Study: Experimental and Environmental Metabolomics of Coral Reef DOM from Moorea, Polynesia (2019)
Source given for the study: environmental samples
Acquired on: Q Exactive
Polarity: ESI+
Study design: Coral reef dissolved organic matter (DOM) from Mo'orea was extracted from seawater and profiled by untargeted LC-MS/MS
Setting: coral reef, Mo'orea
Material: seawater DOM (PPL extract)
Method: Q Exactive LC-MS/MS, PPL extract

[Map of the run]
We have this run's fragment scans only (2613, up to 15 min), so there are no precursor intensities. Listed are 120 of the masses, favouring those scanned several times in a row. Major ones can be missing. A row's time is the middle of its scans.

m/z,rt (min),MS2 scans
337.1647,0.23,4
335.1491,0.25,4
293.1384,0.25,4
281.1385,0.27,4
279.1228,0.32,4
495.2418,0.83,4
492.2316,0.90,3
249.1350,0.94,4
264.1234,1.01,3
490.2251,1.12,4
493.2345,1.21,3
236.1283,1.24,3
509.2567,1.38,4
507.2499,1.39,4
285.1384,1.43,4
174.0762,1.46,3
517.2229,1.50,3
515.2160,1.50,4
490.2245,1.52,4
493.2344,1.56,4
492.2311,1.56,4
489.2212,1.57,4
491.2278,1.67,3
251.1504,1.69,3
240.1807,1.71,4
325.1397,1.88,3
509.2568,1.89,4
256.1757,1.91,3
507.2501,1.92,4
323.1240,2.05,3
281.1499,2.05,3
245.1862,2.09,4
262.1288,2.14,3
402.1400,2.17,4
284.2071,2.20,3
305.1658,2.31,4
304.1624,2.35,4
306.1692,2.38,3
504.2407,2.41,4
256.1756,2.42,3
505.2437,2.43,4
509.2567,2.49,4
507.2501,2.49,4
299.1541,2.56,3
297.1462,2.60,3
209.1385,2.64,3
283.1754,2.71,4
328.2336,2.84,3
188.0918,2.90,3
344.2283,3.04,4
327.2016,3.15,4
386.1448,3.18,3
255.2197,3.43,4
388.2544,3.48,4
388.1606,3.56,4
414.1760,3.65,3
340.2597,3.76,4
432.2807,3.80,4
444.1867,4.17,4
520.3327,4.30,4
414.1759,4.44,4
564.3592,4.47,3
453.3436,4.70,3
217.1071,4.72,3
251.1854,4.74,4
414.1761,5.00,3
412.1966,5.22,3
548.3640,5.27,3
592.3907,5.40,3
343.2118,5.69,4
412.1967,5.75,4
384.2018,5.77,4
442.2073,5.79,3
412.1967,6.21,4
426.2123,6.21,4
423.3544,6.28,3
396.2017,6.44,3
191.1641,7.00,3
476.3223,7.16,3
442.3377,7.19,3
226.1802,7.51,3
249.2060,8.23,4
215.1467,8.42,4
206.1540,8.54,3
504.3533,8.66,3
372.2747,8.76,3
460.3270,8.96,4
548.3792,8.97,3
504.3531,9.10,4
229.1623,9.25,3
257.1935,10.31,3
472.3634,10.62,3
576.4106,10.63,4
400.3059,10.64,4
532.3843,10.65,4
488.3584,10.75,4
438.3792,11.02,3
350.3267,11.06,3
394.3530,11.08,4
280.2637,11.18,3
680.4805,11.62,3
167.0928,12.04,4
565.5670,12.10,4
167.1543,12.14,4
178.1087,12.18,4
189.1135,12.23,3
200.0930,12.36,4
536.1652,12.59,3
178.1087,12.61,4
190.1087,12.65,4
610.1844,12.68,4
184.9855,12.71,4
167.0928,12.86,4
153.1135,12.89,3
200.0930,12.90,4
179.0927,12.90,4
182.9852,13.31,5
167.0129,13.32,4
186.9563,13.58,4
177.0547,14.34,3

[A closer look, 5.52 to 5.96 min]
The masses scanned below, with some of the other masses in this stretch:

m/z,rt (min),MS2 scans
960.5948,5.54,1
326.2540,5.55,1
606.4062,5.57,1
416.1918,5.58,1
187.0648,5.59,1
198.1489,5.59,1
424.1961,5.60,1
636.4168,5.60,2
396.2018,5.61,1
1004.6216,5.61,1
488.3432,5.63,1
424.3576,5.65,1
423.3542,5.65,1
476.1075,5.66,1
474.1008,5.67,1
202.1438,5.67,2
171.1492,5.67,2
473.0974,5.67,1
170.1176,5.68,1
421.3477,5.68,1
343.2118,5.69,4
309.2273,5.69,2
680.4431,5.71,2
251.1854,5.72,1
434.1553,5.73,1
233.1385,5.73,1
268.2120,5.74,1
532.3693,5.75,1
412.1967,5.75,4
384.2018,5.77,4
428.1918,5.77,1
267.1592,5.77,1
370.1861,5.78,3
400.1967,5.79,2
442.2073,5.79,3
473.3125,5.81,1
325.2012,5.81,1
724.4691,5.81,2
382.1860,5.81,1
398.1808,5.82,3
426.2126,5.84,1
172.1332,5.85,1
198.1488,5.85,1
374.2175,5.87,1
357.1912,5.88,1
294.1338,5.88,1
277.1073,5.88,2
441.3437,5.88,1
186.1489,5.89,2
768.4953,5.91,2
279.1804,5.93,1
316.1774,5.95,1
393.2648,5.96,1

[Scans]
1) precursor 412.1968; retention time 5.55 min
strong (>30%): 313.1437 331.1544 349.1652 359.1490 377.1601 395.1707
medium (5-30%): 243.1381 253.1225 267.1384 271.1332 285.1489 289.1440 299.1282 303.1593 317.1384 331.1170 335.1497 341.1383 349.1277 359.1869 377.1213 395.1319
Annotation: C20H30NO8+; most likely C20H26O8 as [M+NH4]+. No structure assigned. (p = 0.99).
Annotated peaks: 243.1381 C16H19O2+; 253.1225 C17H17O2+; 267.1384 C18H19O2+; 271.1332 C17H19O3+; 285.1489 C18H21O3+; 289.1440 C17H21O4+; 299.1282 C18H19O4+; 303.1593 C18H23O4+; 313.1437 C19H21O4+; 317.1384 C18H21O5+; 331.1170 C18H19O6+; 331.1544 C19H23O5+; 335.1497 C18H23O6+ loss of C2H7NO2; 341.1383 C20H21O5+; 349.1277 C18H21O7+; 349.1652 C19H25O6+ loss of CH5NO2; 359.1490 C20H23O6+ loss of 2 H2O + NH3; 377.1601 C20H25O7+ loss of H2O + NH3; 395.1707 C20H27O8+ loss of NH3

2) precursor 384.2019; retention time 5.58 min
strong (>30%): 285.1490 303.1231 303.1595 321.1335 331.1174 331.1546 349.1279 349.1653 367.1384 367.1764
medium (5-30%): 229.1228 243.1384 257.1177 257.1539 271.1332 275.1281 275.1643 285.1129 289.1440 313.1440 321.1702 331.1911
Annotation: C19H30NO7+; most likely C19H26O7 as [M+NH4]+. No structure assigned. (p = 0.97).
Annotated peaks: 243.1384 C16H19O2+; 257.1177 C16H17O3+; 257.1539 C17H21O2+; 271.1332 C17H19O3+; 275.1281 C16H19O4+; 275.1643 C17H23O3+; 285.1129 C17H17O4+; 285.1490 C18H21O3+; 289.1440 C17H21O4+; 303.1231 C17H19O5+; 303.1595 C18H23O4+; 313.1440 C19H21O4+; 321.1335 C17H21O6+; 321.1702 C18H25O5+ loss of CH5NO2; 331.1546 C19H23O5+ loss of 2 H2O + NH3; 349.1653 C19H25O6+ loss of H2O + NH3; 367.1764 C19H27O7+ loss of NH3

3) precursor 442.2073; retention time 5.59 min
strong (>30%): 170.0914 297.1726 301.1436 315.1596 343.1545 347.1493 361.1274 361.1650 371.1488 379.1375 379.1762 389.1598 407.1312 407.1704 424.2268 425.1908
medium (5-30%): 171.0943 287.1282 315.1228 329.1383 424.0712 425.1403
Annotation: The ion is C21H32NO9+. (p = 1.00).
Annotated peaks: 297.1726 C19H23NO2+•; 301.1436 C18H21O4+; 315.1228 C18H19O5+; 315.1596 C19H23O4+; 329.1383 C19H21O5+; 343.1545 C20H23O5+; 347.1493 C19H23O6+; 361.1274 C19H21O7+; 361.1650 C20H25O6+; 371.1488 C21H23O6+; 379.1762 C20H27O7+ loss of CH5NO2; 389.1598 C21H25O7+ loss of 2 H2O + NH3; 407.1704 C21H27O8+ loss of H2O + NH3

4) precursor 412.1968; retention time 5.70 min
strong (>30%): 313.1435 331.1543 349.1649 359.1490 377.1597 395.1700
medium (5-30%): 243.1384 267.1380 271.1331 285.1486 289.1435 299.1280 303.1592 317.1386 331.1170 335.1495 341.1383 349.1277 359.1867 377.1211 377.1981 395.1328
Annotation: C20H30NO8+; most likely C20H26O8 as [M+NH4]+. No structure assigned. (p = 0.99).
Annotated peaks: 243.1384 C16H19O2+; 267.1380 C18H19O2+; 271.1331 C17H19O3+; 285.1486 C18H21O3+; 289.1435 C17H21O4+; 299.1280 C18H19O4+; 303.1592 C18H23O4+; 313.1435 C19H21O4+; 317.1386 C18H21O5+; 331.1170 C18H19O6+; 331.1543 C19H23O5+; 335.1495 C18H23O6+ loss of C2H7NO2; 341.1383 C20H21O5+; 349.1277 C18H21O7+; 349.1649 C19H25O6+ loss of CH5NO2; 359.1490 C20H23O6+ loss of 2 H2O + NH3; 377.1597 C20H25O7+ loss of H2O + NH3; 395.1700 C20H27O8+ loss of NH3

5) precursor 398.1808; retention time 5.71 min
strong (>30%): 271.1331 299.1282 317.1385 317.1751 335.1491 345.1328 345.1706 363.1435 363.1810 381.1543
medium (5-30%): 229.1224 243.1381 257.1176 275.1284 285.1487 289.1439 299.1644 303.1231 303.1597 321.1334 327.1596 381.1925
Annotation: C19H28NO8+; most likely C19H24O8 as [M+NH4]+. No structure assigned. (p = 0.97).
Annotated peaks: 229.1224 C15H17O2+; 243.1381 C16H19O2+; 257.1176 C16H17O3+; 271.1331 C17H19O3+; 275.1284 C16H19O4+; 285.1487 C18H21O3+; 289.1439 C17H21O4+; 299.1282 C18H19O4+; 303.1231 C17H19O5+; 303.1597 C18H23O4+ loss of CH5NO4; 317.1385 C18H21O5+; 321.1334 C17H21O6+ loss of C2H7NO2; 335.1491 C18H23O6+ loss of CH5NO2; 345.1328 C19H21O6+ loss of 2 H2O + NH3; 363.1435 C19H23O7+ loss of H2O + NH3; 381.1543 C19H25O8+ loss of NH3

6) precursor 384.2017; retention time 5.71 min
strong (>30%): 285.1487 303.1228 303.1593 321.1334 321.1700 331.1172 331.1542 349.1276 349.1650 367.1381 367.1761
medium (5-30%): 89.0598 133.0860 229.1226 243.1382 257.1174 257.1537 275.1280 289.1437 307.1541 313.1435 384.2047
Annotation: C19H30NO7+; most likely C19H26O7 as [M+NH4]+. No structure assigned. (p = 0.96).
Annotated peaks: 89.0598 C4H9O2+; 133.0860 C6H13O3+; 243.1382 C16H19O2+; 257.1174 C16H17O3+; 257.1537 C17H21O2+; 275.1280 C16H19O4+; 285.1487 C18H21O3+; 289.1437 C17H21O4+; 303.1228 C17H19O5+; 303.1593 C18H23O4+; 307.1541 C17H23O5+ loss of C2H7NO2; 313.1435 C19H21O4+; 321.1334 C17H21O6+; 321.1700 C18H25O5+ loss of CH5NO2; 331.1542 C19H23O5+ loss of 2 H2O + NH3; 349.1650 C19H25O6+ loss of H2O + NH3; 367.1761 C19H27O7+ loss of NH3; 384.2047 precursor

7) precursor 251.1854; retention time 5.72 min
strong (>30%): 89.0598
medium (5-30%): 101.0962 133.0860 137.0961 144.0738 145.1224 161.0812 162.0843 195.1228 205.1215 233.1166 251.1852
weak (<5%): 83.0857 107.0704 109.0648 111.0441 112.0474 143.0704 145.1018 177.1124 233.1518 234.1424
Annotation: [M+H]+ of C12H26O5. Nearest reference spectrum Tetraethyleneglycol monobutyl ether, CCCCOCCOCCOCCOCCO; the fit is partial, so an isomer is as likely.
Annotated peaks: 83.0857 C6H11+; 89.0598 C4H9O2+; 101.0962 C6H13O+; 107.0704 C4H11O3+; 133.0860 C6H13O3+; 145.1224 C8H17O2+; 177.1124 C8H17O4+ loss of C4H10O; 195.1228 C8H19O5+ loss of C4H8; 251.1852 precursor

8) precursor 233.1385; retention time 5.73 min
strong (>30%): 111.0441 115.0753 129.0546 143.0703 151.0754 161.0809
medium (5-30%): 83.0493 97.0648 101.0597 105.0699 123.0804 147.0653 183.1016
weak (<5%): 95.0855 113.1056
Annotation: C11H21O5+; most likely C11H20O5 as [M+H]+. No structure assigned. (p = 0.99). Class: Hydroxy acids and derivatives.
Candidates for C11H20O5 [M+H]+, with the chance of each: 6-O-(4-hydroxybutyl) 1-O-methyl hexanedioate, COC(=O)CCCCC(=O)OCCCCO 0.15; 7-(4-hydroxybutoxy)-7-oxoheptanoic acid, O=C(O)CCCCCC(=O)OCCCCO 0.09; 7-(3-hydroxybutoxy)-7-oxoheptanoic acid, CC(O)CCOC(=O)CCCCCC(=O)O 0.04; something else 0.72
Annotated peaks: 83.0493 C5H7O+; 97.0648 C6H9O+; 101.0597 C5H9O2+; 105.0699 C8H9+; 111.0441 C6H7O2+; 115.0753 C6H11O2+; 123.0804 C8H11O+; 129.0546 C6H9O3+; 143.0703 C7H11O3+ loss of C4H10O2; 147.0653 C6H11O4+ loss of C5H10O; 151.0754 C9H11O2+; 161.0809 C7H13O4+ loss of C4H8O; 183.1016 C10H15O3+

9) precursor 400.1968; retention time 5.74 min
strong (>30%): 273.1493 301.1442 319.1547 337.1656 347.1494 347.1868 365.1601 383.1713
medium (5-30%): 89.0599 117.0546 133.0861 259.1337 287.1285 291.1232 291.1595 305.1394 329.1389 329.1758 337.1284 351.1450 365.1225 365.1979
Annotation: C19H30NO8+; most likely C19H26O8 as [M+NH4]+. No structure assigned. (p = 0.95).
Annotated peaks: 89.0599 C4H9O2+; 117.0546 C5H9O3+; 133.0861 C6H13O3+; 259.1337 C16H19O3+; 273.1493 C17H21O3+; 287.1285 C17H19O4+; 291.1232 C16H19O5+; 291.1595 C17H23O4+; 301.1442 C18H21O4+; 305.1394 C17H21O5+; 319.1547 C18H23O5+; 329.1389 C19H21O5+; 337.1284 C17H21O7+; 337.1656 C18H25O6+ loss of CH5NO2; 347.1494 C19H23O6+ loss of 2 H2O + NH3; 351.1450 C18H23O7+; 365.1601 C19H25O7+ loss of H2O + NH3; 383.1713 C19H27O8+ loss of NH3

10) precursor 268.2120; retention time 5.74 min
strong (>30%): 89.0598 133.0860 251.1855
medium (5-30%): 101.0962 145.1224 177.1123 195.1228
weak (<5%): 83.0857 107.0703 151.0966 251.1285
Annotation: Comes out with scan 7, and the two masses fit one molecule, C12H26O5, as [M+H]+ there and [M+NH4]+ here. C12H26O5, seen as [M+NH4]+; assigned to Tetraethyleneglycol monobutyl ether, CCCCOCCOCCOCCOCCO. (p = 0.92). Class: Organooxygen compounds.
Candidates for C12H26O5 [M+NH4]+, with the chance of each: Tetraethyleneglycol monobutyl ether, CCCCOCCOCCOCCOCCO 0.92; something else 0.08
Annotated peaks: 83.0857 C6H11+; 89.0598 C4H9O2+; 101.0962 C6H13O+; 107.0703 C4H11O3+; 133.0860 C6H13O3+; 145.1224 C8H17O2+; 195.1228 C8H19O5+ loss of C4H11N; 251.1855 C12H27O5+ loss of NH3

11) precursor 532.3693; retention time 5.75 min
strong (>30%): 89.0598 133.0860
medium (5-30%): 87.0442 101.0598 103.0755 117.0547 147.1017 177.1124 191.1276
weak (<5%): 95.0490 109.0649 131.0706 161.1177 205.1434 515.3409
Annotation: C24H54NO11+; most likely C24H50O11 as [M+NH4]+. No structure assigned. (p = 0.95). Class: Organooxygen compounds.
Candidates for C24H50O11 [M+NH4]+, with the chance of each: COCCOCCOCCOCCOCCOCCOCCOCCOCCOCCOC(C)C 0.11; something else 0.89
Annotated peaks: 87.0442 C4H7O2+; 89.0598 C4H9O2+; 101.0598 C5H9O2+; 103.0755 C5H11O2+; 117.0547 C5H9O3+; 131.0706 C6H11O3+; 133.0860 C6H13O3+; 147.1017 C7H15O3+; 177.1124 C8H17O4+; 191.1276 C9H19O4+; 205.1434 C10H21O4+

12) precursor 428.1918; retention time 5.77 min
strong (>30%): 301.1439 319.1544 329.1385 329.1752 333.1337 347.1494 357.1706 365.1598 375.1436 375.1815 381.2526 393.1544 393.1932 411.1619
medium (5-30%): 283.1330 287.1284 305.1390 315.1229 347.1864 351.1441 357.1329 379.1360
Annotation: C20H30NO9+; most likely C20H26O9 as [M+NH4]+. No structure assigned. (p = 0.96).
Annotated peaks: 283.1330 C18H19O3+; 287.1284 C17H19O4+; 301.1439 C18H21O4+; 305.1390 C17H21O5+; 315.1229 C18H19O5+; 319.1544 C18H23O5+; 329.1385 C19H21O5+; 333.1337 C18H21O6+; 347.1494 C19H23O6+; 351.1441 C18H23O7+ loss of C2H7NO2; 357.1329 C20H21O6+; 365.1598 C19H25O7+ loss of CH5NO2; 375.1436 C20H23O7+ loss of 2 H2O + NH3; 393.1544 C20H25O8+ loss of H2O + NH3

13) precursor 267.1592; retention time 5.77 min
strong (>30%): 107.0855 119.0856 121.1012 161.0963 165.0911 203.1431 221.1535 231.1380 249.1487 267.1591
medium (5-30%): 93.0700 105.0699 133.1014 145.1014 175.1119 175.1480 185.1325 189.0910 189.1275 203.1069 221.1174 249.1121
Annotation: The ion is C15H23O4+. (p = 1.00). Class: Prenol lipids.
Annotated peaks: 93.0700 C7H9+; 105.0699 C8H9+; 107.0855 C8H11+; 119.0856 C9H11+; 121.1012 C9H13+; 133.1014 C10H13+; 145.1014 C11H13+; 161.0963 C11H13O+; 165.0911 C10H13O2+; 175.1119 C12H15O+ loss of C3H8O3; 175.1480 C13H19+ loss of C2H4O4; 185.1325 C14H17+; 189.0910 C12H13O2+; 189.1275 C13H17O+ loss of C2H6O3; 203.1069 C13H15O2+; 203.1431 C14H19O+ loss of CH2O2 + H2O; 221.1174 C13H17O3+ loss of C2H6O; 221.1535 C14H21O2+ loss of CH2O2; 231.1380 C15H19O2+ loss of 2 H2O; 249.1487 C15H21O3+ loss of H2O; 267.1591 precursor

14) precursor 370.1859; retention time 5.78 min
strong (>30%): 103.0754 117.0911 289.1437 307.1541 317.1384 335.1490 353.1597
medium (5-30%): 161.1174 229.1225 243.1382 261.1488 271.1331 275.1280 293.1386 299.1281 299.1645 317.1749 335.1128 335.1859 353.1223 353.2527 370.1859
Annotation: C18H28NO7+; most likely C18H24O7 as [M+NH4]+. No structure assigned. (p = 0.96).
Annotated peaks: 103.0754 C5H11O2+; 117.0911 C6H13O2+; 161.1174 C8H17O3+; 229.1225 C15H17O2+; 243.1382 C16H19O2+; 261.1488 C16H21O3+; 271.1331 C17H19O3+; 275.1280 C16H19O4+; 289.1437 C17H21O4+; 293.1386 C16H21O5+ loss of C2H7NO2; 299.1281 C18H19O4+; 307.1541 C17H23O5+ loss of CH5NO2; 317.1384 C18H21O5+ loss of 2 H2O + NH3; 335.1490 C18H23O6+ loss of H2O + NH3; 353.1597 C18H25O7+ loss of NH3; 370.1859 precursor

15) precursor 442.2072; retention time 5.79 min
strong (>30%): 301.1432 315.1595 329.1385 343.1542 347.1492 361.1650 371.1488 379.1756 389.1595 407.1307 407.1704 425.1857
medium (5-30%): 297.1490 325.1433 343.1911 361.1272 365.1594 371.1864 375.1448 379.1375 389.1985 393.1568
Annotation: C21H32NO9+; most likely C21H28O9 as [M+NH4]+. No structure assigned. (p = 0.96).
Annotated peaks: 297.1490 C19H21O3+; 301.1432 C18H21O4+; 315.1595 C19H23O4+; 325.1433 C20H21O4+; 329.1385 C19H21O5+; 343.1542 C20H23O5+; 347.1492 C19H23O6+; 361.1650 C20H25O6+; 365.1594 C19H25O7+ loss of C2H7NO2; 371.1488 C21H23O6+; 375.1448 C20H23O7+; 379.1756 C20H27O7+ loss of CH5NO2; 389.1595 C21H25O7+ loss of 2 H2O + NH3; 407.1704 C21H27O8+ loss of H2O + NH3

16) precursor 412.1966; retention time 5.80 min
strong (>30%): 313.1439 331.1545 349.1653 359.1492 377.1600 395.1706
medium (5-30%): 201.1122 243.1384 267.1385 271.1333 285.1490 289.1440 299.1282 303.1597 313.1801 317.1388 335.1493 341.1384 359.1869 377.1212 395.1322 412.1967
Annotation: C20H30NO8+; most likely C20H26O8 as [M+NH4]+. No structure assigned. (p = 0.99).
Annotated peaks: 201.1122 C10H17O4+; 243.1384 C16H19O2+; 267.1385 C18H19O2+; 271.1333 C17H19O3+; 285.1490 C18H21O3+; 289.1440 C17H21O4+; 299.1282 C18H19O4+; 303.1597 C18H23O4+; 313.1439 C19H21O4+; 317.1388 C18H21O5+; 331.1545 C19H23O5+; 335.1493 C18H23O6+ loss of C2H7NO2; 341.1384 C20H21O5+; 349.1653 C19H25O6+ loss of CH5NO2; 359.1492 C20H23O6+ loss of 2 H2O + NH3; 377.1600 C20H25O7+ loss of H2O + NH3; 395.1706 C20H27O8+ loss of NH3; 412.1967 precursor

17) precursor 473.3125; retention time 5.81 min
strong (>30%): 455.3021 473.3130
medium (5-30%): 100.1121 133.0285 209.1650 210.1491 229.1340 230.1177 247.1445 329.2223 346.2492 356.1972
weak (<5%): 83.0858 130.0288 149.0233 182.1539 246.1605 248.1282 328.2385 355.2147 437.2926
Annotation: C26H41N4O4+; most likely C26H40N4O4 as [M+H]+. No structure assigned. (p = 0.98).
Annotated peaks: 83.0858 C6H11+; 100.1121 C6H14N+; 133.0285 C8H5O2+; 149.0233 C8H5O3+; 182.1539 C11H20NO+; 209.1650 C12H21N2O+; 210.1491 C12H20NO2+; 229.1340 C14H17N2O+; 230.1177 C14H16NO2+; 246.1605 C14H20N3O+; 247.1445 C14H19N2O2+; 248.1282 C14H18NO3+; 329.2223 C20H29N2O2+; 346.2492 C20H32N3O2+; 356.1972 C20H26N3O3+; 437.2926 C26H37N4O2+ loss of 2 H2O; 455.3021 C26H39N4O3+ loss of H2O; 473.3130 precursor

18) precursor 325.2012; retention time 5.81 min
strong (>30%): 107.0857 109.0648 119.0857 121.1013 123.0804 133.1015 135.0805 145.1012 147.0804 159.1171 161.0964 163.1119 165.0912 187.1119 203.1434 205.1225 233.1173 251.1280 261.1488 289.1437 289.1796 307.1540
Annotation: Precursor loses 2 H2O to 289.1796. Low-mass fragments fit 165.0912 C10H13O2+, 163.1119 C11H15O+, 159.1171 C12H15+, 145.1012 C11H13+, 135.0805 C9H11O+, 133.1015 C10H13+, 123.0804 C8H11O+, 121.1013 C9H13+, 119.0857 C9H11+, 109.0648 C7H9O+, 107.0857 C8H11+.

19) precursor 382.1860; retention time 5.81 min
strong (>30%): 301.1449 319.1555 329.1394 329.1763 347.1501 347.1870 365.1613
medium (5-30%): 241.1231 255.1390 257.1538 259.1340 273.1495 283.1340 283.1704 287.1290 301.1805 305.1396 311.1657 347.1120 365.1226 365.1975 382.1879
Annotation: C19H28NO7+; most likely C19H24O7 as [M+NH4]+. No structure assigned.

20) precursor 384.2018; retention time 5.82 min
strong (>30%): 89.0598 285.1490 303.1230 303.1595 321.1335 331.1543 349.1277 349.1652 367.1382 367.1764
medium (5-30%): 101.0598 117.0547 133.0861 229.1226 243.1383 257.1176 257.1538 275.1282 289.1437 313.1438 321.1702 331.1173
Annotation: C19H30NO7+; most likely C19H26O7 as [M+NH4]+. No structure assigned. (p = 0.95).
Annotated peaks: 89.0598 C4H9O2+; 101.0598 C5H9O2+; 117.0547 C5H9O3+; 133.0861 C6H13O3+; 243.1383 C16H19O2+; 257.1176 C16H17O3+; 257.1538 C17H21O2+; 275.1282 C16H19O4+; 285.1490 C18H21O3+; 289.1437 C17H21O4+; 303.1230 C17H19O5+; 303.1595 C18H23O4+; 313.1438 C19H21O4+; 321.1335 C17H21O6+; 321.1702 C18H25O5+ loss of CH5NO2; 331.1543 C19H23O5+ loss of 2 H2O + NH3; 349.1652 C19H25O6+ loss of H2O + NH3; 367.1764 C19H27O7+ loss of NH3

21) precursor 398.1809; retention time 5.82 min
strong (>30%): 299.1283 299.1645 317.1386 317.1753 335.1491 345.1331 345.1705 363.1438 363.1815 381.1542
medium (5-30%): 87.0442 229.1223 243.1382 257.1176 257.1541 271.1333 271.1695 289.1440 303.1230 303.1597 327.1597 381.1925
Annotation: C19H28NO8+; most likely C19H24O8 as [M+NH4]+. No structure assigned. (p = 0.97).
Annotated peaks: 87.0442 C4H7O2+; 229.1223 C15H17O2+; 243.1382 C16H19O2+; 257.1176 C16H17O3+; 257.1541 C17H21O2+; 271.1333 C17H19O3+; 271.1695 C18H23O2+; 289.1440 C17H21O4+; 299.1283 C18H19O4+; 303.1230 C17H19O5+; 303.1597 C18H23O4+ loss of CH5NO4; 317.1386 C18H21O5+; 335.1491 C18H23O6+ loss of CH5NO2; 345.1331 C19H21O6+ loss of 2 H2O + NH3; 363.1438 C19H23O7+ loss of H2O + NH3; 381.1542 C19H25O8+ loss of NH3

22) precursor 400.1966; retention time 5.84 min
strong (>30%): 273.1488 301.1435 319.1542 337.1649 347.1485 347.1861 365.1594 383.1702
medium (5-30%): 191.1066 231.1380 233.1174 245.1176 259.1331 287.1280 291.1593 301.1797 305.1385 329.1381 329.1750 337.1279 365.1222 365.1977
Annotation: C19H30NO8+; most likely C19H26O8 as [M+NH4]+. No structure assigned. (p = 0.97).
Annotated peaks: 191.1066 C12H15O2+; 231.1380 C15H19O2+; 233.1174 C14H17O3+; 259.1331 C16H19O3+; 273.1488 C17H21O3+; 287.1280 C17H19O4+; 291.1593 C17H23O4+; 301.1435 C18H21O4+; 305.1385 C17H21O5+; 319.1542 C18H23O5+; 329.1381 C19H21O5+; 337.1279 C17H21O7+; 337.1649 C18H25O6+ loss of CH5NO2; 347.1485 C19H23O6+ loss of 2 H2O + NH3; 365.1594 C19H25O7+ loss of H2O + NH3; 383.1702 C19H27O8+ loss of NH3

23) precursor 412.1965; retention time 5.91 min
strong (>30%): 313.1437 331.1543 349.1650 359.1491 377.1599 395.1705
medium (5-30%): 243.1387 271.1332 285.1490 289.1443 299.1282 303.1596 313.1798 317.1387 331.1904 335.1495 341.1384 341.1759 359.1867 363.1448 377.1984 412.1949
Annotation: C20H30NO8+; most likely C20H26O8 as [M+NH4]+. No structure assigned. (p = 0.99).
Annotated peaks: 243.1387 C16H19O2+; 271.1332 C17H19O3+; 285.1490 C18H21O3+; 289.1443 C17H21O4+; 299.1282 C18H19O4+; 303.1596 C18H23O4+; 313.1437 C19H21O4+; 317.1387 C18H21O5+; 331.1543 C19H23O5+; 335.1495 C18H23O6+ loss of C2H7NO2; 341.1384 C20H21O5+; 349.1650 C19H25O6+ loss of CH5NO2; 359.1491 C20H23O6+ loss of 2 H2O + NH3; 363.1448 C19H23O7+; 377.1599 C20H25O7+ loss of H2O + NH3; 395.1705 C20H27O8+ loss of NH3; 412.1949 precursor

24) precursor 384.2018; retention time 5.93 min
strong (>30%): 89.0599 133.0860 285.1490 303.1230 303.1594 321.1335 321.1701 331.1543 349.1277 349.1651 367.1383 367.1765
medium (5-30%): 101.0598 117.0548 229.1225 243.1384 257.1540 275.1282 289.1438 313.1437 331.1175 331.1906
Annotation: C19H30NO7+; most likely C19H26O7 as [M+NH4]+. No structure assigned. (p = 0.95).
Annotated peaks: 89.0599 C4H9O2+; 101.0598 C5H9O2+; 117.0548 C5H9O3+; 133.0860 C6H13O3+; 243.1384 C16H19O2+; 257.1540 C17H21O2+; 275.1282 C16H19O4+; 285.1490 C18H21O3+; 289.1438 C17H21O4+; 303.1230 C17H19O5+; 303.1594 C18H23O4+; 313.1437 C19H21O4+; 321.1335 C17H21O6+; 321.1701 C18H25O5+ loss of CH5NO2; 331.1543 C19H23O5+ loss of 2 H2O + NH3; 349.1651 C19H25O6+ loss of H2O + NH3; 367.1765 C19H27O7+ loss of NH3

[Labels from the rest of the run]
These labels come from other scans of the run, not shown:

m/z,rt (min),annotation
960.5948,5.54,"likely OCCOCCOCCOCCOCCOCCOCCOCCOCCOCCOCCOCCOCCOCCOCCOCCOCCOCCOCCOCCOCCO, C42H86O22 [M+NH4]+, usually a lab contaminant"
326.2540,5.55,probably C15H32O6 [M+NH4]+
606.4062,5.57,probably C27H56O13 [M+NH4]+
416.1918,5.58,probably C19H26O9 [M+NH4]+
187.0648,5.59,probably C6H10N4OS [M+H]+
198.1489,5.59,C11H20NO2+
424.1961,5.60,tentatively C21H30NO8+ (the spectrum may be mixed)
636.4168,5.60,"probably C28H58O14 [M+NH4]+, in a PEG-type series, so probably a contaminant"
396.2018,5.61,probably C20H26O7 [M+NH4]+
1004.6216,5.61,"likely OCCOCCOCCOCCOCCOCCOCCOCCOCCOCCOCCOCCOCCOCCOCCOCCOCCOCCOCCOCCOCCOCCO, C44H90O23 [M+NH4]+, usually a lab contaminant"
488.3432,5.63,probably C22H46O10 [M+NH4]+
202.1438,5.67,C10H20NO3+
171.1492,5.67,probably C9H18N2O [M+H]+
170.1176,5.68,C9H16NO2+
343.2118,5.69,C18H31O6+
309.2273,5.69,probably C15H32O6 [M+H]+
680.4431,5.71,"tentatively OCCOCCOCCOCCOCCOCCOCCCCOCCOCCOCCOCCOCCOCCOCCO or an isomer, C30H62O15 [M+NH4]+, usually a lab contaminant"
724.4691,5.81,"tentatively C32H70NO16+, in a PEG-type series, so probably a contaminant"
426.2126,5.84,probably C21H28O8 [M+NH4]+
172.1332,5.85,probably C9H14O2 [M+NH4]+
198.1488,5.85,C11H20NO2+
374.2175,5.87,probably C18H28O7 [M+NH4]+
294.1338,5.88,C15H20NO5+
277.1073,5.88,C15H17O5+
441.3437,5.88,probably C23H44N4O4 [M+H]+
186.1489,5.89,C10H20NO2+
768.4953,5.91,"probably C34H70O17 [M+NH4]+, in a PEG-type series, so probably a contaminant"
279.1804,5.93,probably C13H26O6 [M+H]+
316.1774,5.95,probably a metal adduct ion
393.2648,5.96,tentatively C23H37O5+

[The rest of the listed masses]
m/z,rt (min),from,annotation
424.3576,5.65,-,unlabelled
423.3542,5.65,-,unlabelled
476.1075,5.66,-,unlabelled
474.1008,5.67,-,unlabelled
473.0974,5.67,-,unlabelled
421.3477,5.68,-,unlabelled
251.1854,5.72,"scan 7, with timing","probably [M+H]+ of the molecule that gives 268.2120 (Tetraethyleneglycol monobutyl ether), usually a lab contaminant"
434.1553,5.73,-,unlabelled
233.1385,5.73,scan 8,probably C11H20O5 [M+H]+
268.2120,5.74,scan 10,"Tetraethyleneglycol monobutyl ether, C12H26O5 [M+NH4]+, usually a lab contaminant"
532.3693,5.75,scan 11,probably C24H50O11 [M+NH4]+
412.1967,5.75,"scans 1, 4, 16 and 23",probably C20H26O8 [M+NH4]+
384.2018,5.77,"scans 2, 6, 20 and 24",probably C19H26O7 [M+NH4]+
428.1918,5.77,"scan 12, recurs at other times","probably C20H26O9 [M+NH4]+ (perhaps background, or a peak's tail)"
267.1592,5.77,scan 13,C15H23O4+
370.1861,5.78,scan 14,probably C18H24O7 [M+NH4]+
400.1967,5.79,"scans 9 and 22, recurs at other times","probably C19H26O8 [M+NH4]+ (perhaps background, or a peak's tail)"
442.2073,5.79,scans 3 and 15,probably C21H28O9 [M+NH4]+
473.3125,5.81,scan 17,probably C26H40N4O4 [M+H]+
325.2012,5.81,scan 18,unlabelled
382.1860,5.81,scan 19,probably C19H24O7 [M+NH4]+
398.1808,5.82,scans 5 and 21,probably C19H24O8 [M+NH4]+
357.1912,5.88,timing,probably [M+H]+ of the molecule that gives 374.2175 (C18H28O7)

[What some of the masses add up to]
- At 5.74 min, 2 masses probably come from one molecule, Tetraethyleneglycol monobutyl ether (C12H26O5), usually a lab contaminant: 268.2120 [M+NH4]+ and 251.1854 [M+H]+.
- At 5.87 min, 2 masses probably come from one molecule, C18H28O7: 374.2175 [M+NH4]+ and 357.1912 [M+H]+.